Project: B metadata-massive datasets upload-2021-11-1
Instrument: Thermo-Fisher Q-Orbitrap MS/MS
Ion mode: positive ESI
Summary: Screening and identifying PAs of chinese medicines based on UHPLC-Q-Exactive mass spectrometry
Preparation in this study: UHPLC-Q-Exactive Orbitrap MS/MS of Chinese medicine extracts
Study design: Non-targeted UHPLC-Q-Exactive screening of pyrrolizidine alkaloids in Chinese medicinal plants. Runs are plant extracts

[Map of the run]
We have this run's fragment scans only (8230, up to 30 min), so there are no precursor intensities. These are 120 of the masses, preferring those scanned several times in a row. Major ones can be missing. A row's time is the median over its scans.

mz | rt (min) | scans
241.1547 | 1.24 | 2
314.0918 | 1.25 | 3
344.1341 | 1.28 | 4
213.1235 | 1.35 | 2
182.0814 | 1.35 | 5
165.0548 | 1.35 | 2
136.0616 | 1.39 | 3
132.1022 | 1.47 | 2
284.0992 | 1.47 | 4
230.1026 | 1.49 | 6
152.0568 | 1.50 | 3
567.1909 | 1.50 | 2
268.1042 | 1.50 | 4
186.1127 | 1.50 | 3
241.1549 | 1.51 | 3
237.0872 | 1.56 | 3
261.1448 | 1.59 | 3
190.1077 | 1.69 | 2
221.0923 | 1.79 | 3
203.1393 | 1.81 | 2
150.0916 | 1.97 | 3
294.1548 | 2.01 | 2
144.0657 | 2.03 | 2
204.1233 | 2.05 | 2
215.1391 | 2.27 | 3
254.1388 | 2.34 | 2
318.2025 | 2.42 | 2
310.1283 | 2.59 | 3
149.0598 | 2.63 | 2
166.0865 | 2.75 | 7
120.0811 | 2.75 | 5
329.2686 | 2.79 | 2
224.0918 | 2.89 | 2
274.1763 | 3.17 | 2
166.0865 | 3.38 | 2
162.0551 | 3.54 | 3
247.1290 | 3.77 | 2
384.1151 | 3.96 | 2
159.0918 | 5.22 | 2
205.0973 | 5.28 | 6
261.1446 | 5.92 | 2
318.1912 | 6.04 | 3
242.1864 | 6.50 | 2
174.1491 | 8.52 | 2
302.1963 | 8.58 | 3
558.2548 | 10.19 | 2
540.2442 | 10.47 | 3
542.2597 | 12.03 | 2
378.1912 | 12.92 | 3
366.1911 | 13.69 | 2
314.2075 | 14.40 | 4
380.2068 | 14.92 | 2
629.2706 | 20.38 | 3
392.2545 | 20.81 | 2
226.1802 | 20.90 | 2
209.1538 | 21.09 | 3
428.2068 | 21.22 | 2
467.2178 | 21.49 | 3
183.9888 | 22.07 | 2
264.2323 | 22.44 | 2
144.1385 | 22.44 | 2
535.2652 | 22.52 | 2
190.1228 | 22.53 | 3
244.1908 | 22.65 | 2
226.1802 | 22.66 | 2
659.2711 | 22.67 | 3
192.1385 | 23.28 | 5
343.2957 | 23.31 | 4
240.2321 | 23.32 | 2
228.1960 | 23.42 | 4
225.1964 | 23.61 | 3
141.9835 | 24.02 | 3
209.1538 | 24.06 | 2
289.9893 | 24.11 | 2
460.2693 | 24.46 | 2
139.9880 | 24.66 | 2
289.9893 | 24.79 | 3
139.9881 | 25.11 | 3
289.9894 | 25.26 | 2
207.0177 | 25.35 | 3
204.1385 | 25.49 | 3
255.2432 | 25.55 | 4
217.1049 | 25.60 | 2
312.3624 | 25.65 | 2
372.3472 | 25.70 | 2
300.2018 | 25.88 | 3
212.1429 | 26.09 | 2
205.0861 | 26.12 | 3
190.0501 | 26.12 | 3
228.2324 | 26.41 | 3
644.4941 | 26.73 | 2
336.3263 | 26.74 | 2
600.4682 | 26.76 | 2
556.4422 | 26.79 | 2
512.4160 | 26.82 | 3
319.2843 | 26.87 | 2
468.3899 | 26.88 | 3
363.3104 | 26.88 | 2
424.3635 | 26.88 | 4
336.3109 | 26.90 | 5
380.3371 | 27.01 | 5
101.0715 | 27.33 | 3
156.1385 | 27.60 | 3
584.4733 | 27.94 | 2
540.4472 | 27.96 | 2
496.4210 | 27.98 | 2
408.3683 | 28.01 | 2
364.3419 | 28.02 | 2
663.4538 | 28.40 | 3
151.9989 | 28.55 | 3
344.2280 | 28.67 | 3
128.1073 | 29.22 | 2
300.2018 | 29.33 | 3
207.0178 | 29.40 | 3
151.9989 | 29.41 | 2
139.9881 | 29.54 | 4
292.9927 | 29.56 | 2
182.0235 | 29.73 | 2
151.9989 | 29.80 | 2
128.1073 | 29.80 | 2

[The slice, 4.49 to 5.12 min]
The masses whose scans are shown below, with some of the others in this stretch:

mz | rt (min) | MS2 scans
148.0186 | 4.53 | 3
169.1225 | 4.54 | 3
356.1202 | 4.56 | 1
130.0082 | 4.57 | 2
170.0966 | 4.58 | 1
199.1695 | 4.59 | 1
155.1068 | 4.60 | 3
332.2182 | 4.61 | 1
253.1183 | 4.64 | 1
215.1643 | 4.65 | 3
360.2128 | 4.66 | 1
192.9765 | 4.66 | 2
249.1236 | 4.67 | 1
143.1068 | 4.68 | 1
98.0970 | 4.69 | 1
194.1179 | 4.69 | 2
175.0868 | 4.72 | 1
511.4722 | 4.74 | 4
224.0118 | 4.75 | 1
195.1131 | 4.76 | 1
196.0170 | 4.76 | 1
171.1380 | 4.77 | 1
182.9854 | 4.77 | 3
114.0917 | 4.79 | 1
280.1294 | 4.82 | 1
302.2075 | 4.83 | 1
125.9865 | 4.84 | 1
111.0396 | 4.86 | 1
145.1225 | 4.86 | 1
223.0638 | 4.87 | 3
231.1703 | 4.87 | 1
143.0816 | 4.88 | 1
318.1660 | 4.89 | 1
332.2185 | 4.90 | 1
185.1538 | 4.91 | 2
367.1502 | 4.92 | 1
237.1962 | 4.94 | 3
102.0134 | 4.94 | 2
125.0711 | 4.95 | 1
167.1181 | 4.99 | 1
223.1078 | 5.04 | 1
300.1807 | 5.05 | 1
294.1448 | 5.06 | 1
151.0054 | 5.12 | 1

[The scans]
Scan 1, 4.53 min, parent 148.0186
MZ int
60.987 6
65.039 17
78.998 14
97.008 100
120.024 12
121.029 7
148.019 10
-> Tentative composition C11H2N+. May be an in-source fragment.

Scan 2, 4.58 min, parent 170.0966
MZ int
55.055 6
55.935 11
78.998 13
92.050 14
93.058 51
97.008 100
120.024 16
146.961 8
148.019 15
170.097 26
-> The ion is C12H12N+.

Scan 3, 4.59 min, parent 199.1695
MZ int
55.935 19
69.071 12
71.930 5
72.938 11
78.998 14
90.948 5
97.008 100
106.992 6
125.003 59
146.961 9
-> Tentative composition C12H23O2+. This ion alone may not settle the call. Much of the strong signal is not assigned to this ion.

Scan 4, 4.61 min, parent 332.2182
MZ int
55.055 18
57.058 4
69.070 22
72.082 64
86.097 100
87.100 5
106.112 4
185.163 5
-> Tentative composition C15H30N3O5+.
Ranked candidates for C15H29N3O5 [M+H]+:
Leu-Val-Thr, CC(C)CC(N)C(=O)NC(C(=O)NC(C(=O)O)C(C)O)C(C)C, p=0.27
Ile-Thr-Val, CCC(C)C(N)C(=O)NC(C(=O)NC(C(=O)O)C(C)C)C(C)O, p=0.04
Ile-Val-Thr, CCC(C)C(N)C(=O)NC(C(=O)NC(C(=O)O)C(C)O)C(C)C, p=0.03
not listed, p=0.66
Annotated peaks:
m/z 55.055 C4H7+
m/z 69.070 C5H9+
m/z 72.082 C4H10N+
m/z 86.097 C5H12N+

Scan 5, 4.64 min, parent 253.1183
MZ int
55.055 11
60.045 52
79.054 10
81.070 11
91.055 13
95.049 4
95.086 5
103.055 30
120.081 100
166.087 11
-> Likely Ser-phe, NC(CO)C(=O)NC(Cc1ccccc1)C(=O)O or a close isomer (C12H16N2O4, [M+H]+). Likely class: Carboxylic acids and derivatives.
Annotated peaks:
m/z 55.055 C4H7+
m/z 60.045 C2H6NO+
m/z 79.054 C6H7+
m/z 81.070 C6H9+
m/z 91.055 C7H7+
m/z 95.049 C6H7O+
m/z 95.086 C7H11+
m/z 103.055 C8H7+
m/z 120.081 C8H10N+
m/z 166.087 C9H12NO2+ loss of C3H5NO2

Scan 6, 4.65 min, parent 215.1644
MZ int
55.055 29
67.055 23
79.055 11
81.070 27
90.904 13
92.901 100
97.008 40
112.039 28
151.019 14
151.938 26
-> The ion is C12H23O3+. This scan alone may not settle the call. Much of the strong signal is not assigned to this ion.

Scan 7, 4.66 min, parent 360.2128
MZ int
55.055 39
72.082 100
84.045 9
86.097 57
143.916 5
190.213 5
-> Tentatively Ile-Val-Glu, CCC(C)C(N)C(=O)NC(C(=O)NC(CCC(=O)O)C(=O)O)C(C)C or a related isomer (C16H29N3O6, [M+H]+). Likely class: Polypeptides.
Ranked candidates for C16H29N3O6 [M+H]+:
Ile-Val-Glu, CCC(C)C(N)C(=O)NC(C(=O)NC(CCC(=O)O)C(=O)O)C(C)C, p=0.28
Leu-Val-Glu, CC(C)CC(N)C(=O)NC(C(=O)NC(CCC(=O)O)C(=O)O)C(C)C, p=0.06
Val-Ile-Glu, CCC(C)C(NC(=O)C(N)C(C)C)C(=O)NC(CCC(=O)O)C(=O)O, p=0.04
not listed, p=0.62
Annotated peaks:
m/z 55.055 C4H7+
m/z 72.082 C4H10N+
m/z 84.045 C4H6NO+
m/z 86.097 C5H12N+

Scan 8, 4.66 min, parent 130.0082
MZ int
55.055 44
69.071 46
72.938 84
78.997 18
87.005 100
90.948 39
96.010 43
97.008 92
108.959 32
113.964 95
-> Not annotated.

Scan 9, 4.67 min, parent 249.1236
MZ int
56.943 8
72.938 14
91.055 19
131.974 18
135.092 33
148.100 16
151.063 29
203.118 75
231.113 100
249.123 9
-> Likely formula C13H16N2O3 ([M+H]+, ion C13H17N2O3+).
Annotated peaks:
m/z 91.055 C7H7+
m/z 135.092 C8H11N2+
m/z 148.100 C9H12N2+•
m/z 151.063 C8H9NO2+•
m/z 203.118 C12H15N2O+ loss of CH2O2
m/z 231.113 C13H15N2O2+ loss of H2O
m/z 249.123 precursor

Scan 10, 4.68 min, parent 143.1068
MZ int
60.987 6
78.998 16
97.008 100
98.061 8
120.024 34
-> Tentative composition C8H15O2+. The call may need more than this one scan. Much of the strong signal is not assigned to this ion.

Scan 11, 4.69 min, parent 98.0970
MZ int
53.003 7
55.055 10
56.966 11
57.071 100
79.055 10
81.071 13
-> The ion is C6H12N+.
Annotated peaks:
m/z 55.055 C4H7+ loss of C2H5N
m/z 57.071 C4H9+ loss of C2H3N
m/z 81.071 C6H9+ loss of NH3

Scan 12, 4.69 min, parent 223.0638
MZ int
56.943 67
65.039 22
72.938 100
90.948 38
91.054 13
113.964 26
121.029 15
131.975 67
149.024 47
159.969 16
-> Probably not a sample metabolite as such: iron adduct ion, FeC8H15N4+.

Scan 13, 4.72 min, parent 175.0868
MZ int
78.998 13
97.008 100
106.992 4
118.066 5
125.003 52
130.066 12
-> Tentative composition C10H11N2O+.

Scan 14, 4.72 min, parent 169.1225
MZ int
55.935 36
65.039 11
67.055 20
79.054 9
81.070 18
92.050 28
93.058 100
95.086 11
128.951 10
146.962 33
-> Likely formula C10H16O2 ([M+H]+, ion C10H17O2+). Much of the strong signal is not assigned to this ion.

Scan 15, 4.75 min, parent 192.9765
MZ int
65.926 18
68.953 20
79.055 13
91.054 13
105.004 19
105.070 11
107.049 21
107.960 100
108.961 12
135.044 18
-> No annotation.

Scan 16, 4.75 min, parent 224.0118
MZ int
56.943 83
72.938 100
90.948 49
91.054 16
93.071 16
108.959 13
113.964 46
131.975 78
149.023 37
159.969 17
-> Likely inorganic or metal-containing ion.

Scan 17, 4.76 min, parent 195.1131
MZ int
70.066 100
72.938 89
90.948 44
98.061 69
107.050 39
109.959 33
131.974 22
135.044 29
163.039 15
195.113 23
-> Tentative composition C10H15N2O2+.
Annotated peaks:
m/z 70.066 C4H8N+
m/z 98.061 C5H8NO+ loss of C5H7NO
m/z 107.050 C7H7O+ loss of C3H8N2O
m/z 135.044 C8H7O2+ loss of C2H8N2
m/z 195.113 precursor

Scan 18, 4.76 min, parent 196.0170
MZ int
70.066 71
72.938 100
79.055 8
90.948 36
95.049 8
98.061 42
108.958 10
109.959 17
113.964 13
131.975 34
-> Likely inorganic or metal-containing ion.

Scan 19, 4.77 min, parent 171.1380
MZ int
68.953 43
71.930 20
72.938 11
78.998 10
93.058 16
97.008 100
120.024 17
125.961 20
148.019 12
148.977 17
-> Likely formula C10H18O2 ([M+H]+, ion C10H19O2+). Much of the strong signal is not assigned to this ion.

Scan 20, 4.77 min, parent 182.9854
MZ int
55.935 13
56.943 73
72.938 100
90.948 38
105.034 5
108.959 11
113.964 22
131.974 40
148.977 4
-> Likely inorganic or metal-containing ion.

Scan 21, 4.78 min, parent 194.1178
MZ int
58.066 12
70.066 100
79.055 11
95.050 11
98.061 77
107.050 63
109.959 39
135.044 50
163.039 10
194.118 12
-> Likely formula C11H15NO2 ([M+H]+, ion C11H16NO2+). This scan alone may not settle the call.
Annotated peaks:
m/z 58.066 C3H8N+
m/z 70.066 C4H8N+
m/z 79.055 C6H7+
m/z 95.050 C6H7O+ loss of C5H9NO
m/z 98.061 C5H8NO+ loss of C6H8O
m/z 107.050 C7H7O+ loss of C4H9NO
m/z 135.044 C8H7O2+ loss of C3H9N
m/z 194.118 precursor

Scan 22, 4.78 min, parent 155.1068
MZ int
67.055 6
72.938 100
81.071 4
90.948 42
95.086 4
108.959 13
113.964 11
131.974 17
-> Likely formula C9H14O2 ([M+H]+, ion C9H15O2+). Much of the strong signal is not assigned to this ion.

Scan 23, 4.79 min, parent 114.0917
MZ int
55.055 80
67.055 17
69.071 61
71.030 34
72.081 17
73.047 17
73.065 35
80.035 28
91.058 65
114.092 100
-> The ion is C6H12NO+.
Annotated peaks:
m/z 55.055 C4H7+ loss of C2H5NO
m/z 67.055 C5H7+ loss of CH5NO
m/z 69.071 C5H9+ loss of CH3NO
m/z 72.081 C4H10N+ loss of C2H2O
m/z 73.065 C4H9O+ loss of C2H3N
m/z 114.092 precursor

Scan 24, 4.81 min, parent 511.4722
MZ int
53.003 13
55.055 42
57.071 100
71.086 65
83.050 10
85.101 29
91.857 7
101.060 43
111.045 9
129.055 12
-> The ion is C32H63O4+.
Annotated peaks:
m/z 53.003 C3HO+
m/z 55.055 C4H7+
m/z 57.071 C4H9+
m/z 71.086 C5H11+
m/z 83.050 C5H7O+
m/z 85.101 C6H13+
m/z 101.060 C5H9O2+
m/z 111.045 C6H7O2+
m/z 129.055 C6H9O3+

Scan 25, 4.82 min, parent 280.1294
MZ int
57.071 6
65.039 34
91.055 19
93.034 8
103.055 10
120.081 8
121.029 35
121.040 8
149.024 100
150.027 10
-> Tentative composition C13H18N3O4+.
Annotated peaks:
m/z 57.071 C4H9+
m/z 65.039 C5H5+
m/z 91.055 C7H7+
m/z 93.034 C6H5O+
m/z 103.055 C8H7+
m/z 120.081 C8H10N+
m/z 121.029 C7H5O2+
m/z 121.040 C6H5N2O+
m/z 149.024 C8H5O3+

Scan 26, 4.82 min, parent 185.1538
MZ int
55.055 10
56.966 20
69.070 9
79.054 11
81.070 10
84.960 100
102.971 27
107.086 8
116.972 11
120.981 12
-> Likely formula C11H20O2 ([M+H]+, ion C11H21O2+). Much of the strong signal is not assigned to this ion.

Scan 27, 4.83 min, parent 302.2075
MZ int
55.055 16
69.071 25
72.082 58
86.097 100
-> Tentatively Ile-Val-Ala, CCC(C)C(N)C(=O)NC(C(=O)NC(C)C(=O)O)C(C)C or a related isomer (C14H27N3O4, [M+H]+).
Ranked candidates for C14H27N3O4 [M+H]+:
Ile-Val-Ala, CCC(C)C(N)C(=O)NC(C(=O)NC(C)C(=O)O)C(C)C, p=0.18
Val-Ile-Ala, CCC(C)C(NC(=O)C(N)C(C)C)C(=O)NC(C)C(=O)O, p=0.04
Leu-Val-Ala, CC(C)CC(N)C(=O)NC(C(=O)NC(C)C(=O)O)C(C)C, p=0.03
not listed, p=0.75
Annotated peaks:
m/z 55.055 C4H7+
m/z 69.071 C5H9+
m/z 72.082 C4H10N+
m/z 86.097 C5H12N+

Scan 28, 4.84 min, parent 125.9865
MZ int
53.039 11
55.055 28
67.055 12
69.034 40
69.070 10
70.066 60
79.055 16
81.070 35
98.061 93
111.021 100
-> Unassigned.

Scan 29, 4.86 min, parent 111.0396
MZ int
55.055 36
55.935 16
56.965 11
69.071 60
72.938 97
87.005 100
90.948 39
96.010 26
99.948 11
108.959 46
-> Unknown.

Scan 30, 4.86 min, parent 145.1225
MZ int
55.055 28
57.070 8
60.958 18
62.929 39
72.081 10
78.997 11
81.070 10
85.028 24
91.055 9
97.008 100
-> Likely formula C8H16O2 ([M+H]+, ion C8H17O2+). Much of the strong signal is not assigned to this ion.

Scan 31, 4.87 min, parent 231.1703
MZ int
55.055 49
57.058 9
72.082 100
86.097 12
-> Tentatively Valylleucine, CC(C)CC(NC(=O)C(N)C(C)C)C(=O)O or a related isomer (C11H22N2O3, [M+H]+). Likely class: Carboxylic acids and derivatives.
Annotated peaks:
m/z 55.055 C4H7+
m/z 72.082 C4H10N+
m/z 86.097 C5H12N+

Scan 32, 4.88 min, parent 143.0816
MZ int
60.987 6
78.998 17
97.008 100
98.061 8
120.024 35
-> Tentative composition C6H11N2O2+. Much of the strong signal is not assigned to this ion.

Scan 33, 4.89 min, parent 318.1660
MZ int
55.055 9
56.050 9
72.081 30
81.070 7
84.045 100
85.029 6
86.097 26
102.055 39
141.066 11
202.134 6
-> Likely formula C13H23N3O6 ([M+H]+, ion C13H24N3O6+).
Ranked candidates for C13H23N3O6 [M+H]+:
Leu-Glu-Gly, CC(C)CC(N)C(=O)NC(CCC(=O)O)C(=O)NCC(=O)O, p=0.13
Glu-Gly-Leu, CC(C)CC(NC(=O)CNC(=O)C(N)CCC(=O)O)C(=O)O, p=0.11
Glu-Gly-Ile, CCC(C)C(NC(=O)CNC(=O)C(N)CCC(=O)O)C(=O)O, p=0.10
Glu-Val-Ala, CC(NC(=O)C(NC(=O)C(N)CCC(=O)O)C(C)C)C(=O)O, p=0.08
Gly-Glu-Leu, CC(C)CC(NC(=O)C(CCC(=O)O)NC(=O)CN)C(=O)O, p=0.06
not listed, p=0.52
Annotated peaks:
m/z 55.055 C4H7+
m/z 56.050 C3H6N+
m/z 72.081 C4H10N+
m/z 81.070 C6H9+
m/z 84.045 C4H6NO+
m/z 85.029 C4H5O2+
m/z 86.097 C5H12N+
m/z 102.055 C4H8NO2+
m/z 141.066 C6H9N2O2+
m/z 202.134 C12H16N3+

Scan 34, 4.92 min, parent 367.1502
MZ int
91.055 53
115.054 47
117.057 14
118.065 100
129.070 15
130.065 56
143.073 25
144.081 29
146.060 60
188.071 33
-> Tentatively 1-beta-D-Glucopyranosyl-L-tryptophan, NC(Cc1cn(C2OC(CO)C(O)C(O)C2O)c2ccccc12)C(=O)O or a related isomer (C17H22N2O7, [M+H]+).
Ranked candidates for C17H22N2O7 [M+H]+:
1-beta-D-Glucopyranosyl-L-tryptophan, NC(Cc1cn(C2OC(CO)C(O)C(O)C2O)c2ccccc12)C(=O)O, p=0.09
Tryptophan 2-C-mannoside, NC(Cc1c(C2OC(CO)C(O)C(O)C2O)[nH]c2ccccc12)C(=O)O, p=0.07
NC(Cc1c[nH]c2ccccc12)C(=O)OC1C(O)OC(CO)C(O)C1O, p=0.03
not listed, p=0.81
Annotated peaks:
m/z 91.055 C7H7+
m/z 115.054 C9H7+
m/z 118.065 C8H8N+
m/z 129.070 C10H9+
m/z 130.065 C9H8N+
m/z 143.073 C10H9N+•
m/z 144.081 C10H10N+
m/z 146.060 C9H8NO+
m/z 188.071 C11H10NO2+

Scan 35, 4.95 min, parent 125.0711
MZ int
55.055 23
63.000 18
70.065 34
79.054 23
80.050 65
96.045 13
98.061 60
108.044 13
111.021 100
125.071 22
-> Likely formula C6H8N2O ([M+H]+, ion C6H9N2O+).
Annotated peaks:
m/z 55.055 C4H7+ loss of C2H2N2O
m/z 70.065 C4H8N+ loss of C2HNO
m/z 80.050 C5H6N+ loss of CH3NO
m/z 96.045 C5H6NO+ loss of CH3N
m/z 98.061 C5H8NO+ loss of HCN
m/z 108.044 C6H6NO+ loss of NH3
m/z 125.071 precursor

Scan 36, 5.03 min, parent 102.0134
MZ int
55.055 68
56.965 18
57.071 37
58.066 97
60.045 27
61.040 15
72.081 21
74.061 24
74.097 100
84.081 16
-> Not annotated.

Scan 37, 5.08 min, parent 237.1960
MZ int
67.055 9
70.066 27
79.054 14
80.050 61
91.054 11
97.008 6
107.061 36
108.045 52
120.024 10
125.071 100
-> Likely formula C14H24N2O ([M+H]+, ion C14H25N2O+).
Annotated peaks:
m/z 67.055 C5H7+
m/z 70.066 C4H8N+
m/z 79.054 C6H7+
m/z 80.050 C5H6N+
m/z 91.054 C7H7+
m/z 107.061 C6H7N2+
m/z 108.045 C6H6NO+
m/z 125.071 C6H9N2O+

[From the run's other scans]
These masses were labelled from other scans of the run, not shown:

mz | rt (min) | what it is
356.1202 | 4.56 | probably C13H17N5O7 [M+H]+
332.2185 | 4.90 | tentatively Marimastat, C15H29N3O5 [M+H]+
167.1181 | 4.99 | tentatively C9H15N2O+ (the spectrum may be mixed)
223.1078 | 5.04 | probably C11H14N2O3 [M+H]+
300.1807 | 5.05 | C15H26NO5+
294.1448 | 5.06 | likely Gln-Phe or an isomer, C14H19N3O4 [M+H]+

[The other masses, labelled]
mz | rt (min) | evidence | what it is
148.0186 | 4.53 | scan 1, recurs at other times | tentatively C11H2N+ (perhaps background, or a peak's tail)
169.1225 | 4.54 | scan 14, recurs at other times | probably C10H16O2 [M+H]+ (the spectrum may be mixed) (perhaps background, or a peak's tail)
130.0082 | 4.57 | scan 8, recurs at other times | unknown (perhaps background, or a peak's tail)
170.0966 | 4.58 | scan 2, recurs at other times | probably C12H12N+ (perhaps background, or a peak's tail)
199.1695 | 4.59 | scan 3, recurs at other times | tentatively C12H23O2+ (the spectrum may be mixed) (perhaps background, or a peak's tail)
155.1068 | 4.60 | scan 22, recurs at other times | probably C9H14O2 [M+H]+ (the spectrum may be mixed) (perhaps background, or a peak's tail)
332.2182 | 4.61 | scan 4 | tentatively C15H30N3O5+
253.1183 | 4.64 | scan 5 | likely Ser-phe or an isomer, C12H16N2O4 [M+H]+
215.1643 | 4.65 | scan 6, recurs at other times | probably C12H23O3+ (the spectrum may be mixed) (perhaps background, or a peak's tail)
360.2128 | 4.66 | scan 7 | tentatively Ile-Val-Glu or an isomer, C16H29N3O6 [M+H]+
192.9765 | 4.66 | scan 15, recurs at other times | unknown (perhaps background, or a peak's tail)
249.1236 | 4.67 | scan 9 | probably C13H16N2O3 [M+H]+
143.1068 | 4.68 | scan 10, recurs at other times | tentatively C8H15O2+ (the spectrum may be mixed) (perhaps background, or a peak's tail)
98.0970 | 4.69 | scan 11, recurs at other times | C6H12N+ (perhaps background, or a peak's tail)
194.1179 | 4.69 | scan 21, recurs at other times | probably C11H15NO2 [M+H]+ (perhaps background, or a peak's tail)
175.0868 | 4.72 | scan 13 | tentatively C10H11N2O+
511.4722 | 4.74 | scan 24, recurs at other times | C32H63O4+ (perhaps background, or a peak's tail)
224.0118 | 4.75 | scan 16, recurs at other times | probably an inorganic or metal-containing ion (perhaps background, or a peak's tail)
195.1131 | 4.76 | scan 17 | tentatively C10H15N2O2+
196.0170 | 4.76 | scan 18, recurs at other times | probably an inorganic or metal-containing ion (perhaps background, or a peak's tail)
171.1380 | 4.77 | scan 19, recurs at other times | probably C10H18O2 [M+H]+ (the spectrum may be mixed) (perhaps background, or a peak's tail)
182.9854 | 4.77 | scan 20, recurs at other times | probably an inorganic or metal-containing ion (perhaps background, or a peak's tail)
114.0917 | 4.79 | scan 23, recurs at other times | C6H12NO+ (perhaps background, or a peak's tail)
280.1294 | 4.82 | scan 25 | tentatively C13H18N3O4+
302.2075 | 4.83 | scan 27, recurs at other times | tentatively Ile-Val-Ala or an isomer, C14H27N3O4 [M+H]+ (perhaps background, or a peak's tail)
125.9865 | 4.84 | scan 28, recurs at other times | unknown (perhaps background, or a peak's tail)
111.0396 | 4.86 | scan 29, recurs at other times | unknown (perhaps background, or a peak's tail)
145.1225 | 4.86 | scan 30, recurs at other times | probably C8H16O2 [M+H]+ (the spectrum may be mixed) (perhaps background, or a peak's tail)
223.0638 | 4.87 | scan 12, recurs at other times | probably an iron adduct ion (perhaps background, or a peak's tail)
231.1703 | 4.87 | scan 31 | tentatively Valylleucine or an isomer, C11H22N2O3 [M+H]+
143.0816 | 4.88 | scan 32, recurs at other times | tentatively C6H11N2O2+ (the spectrum may be mixed) (perhaps background, or a peak's tail)
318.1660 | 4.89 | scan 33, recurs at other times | probably C13H23N3O6 [M+H]+ (perhaps background, or a peak's tail)
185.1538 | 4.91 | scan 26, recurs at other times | probably C11H20O2 [M+H]+ (the spectrum may be mixed) (perhaps background, or a peak's tail)
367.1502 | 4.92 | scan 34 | tentatively 1-beta-D-Glucopyranosyl-L-tryptophan or an isomer, C17H22N2O7 [M+H]+
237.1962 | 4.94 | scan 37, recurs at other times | probably C14H24N2O [M+H]+ (perhaps background, or a peak's tail)
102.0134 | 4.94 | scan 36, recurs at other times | unknown (perhaps background, or a peak's tail)
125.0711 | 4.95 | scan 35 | probably C6H8N2O [M+H]+
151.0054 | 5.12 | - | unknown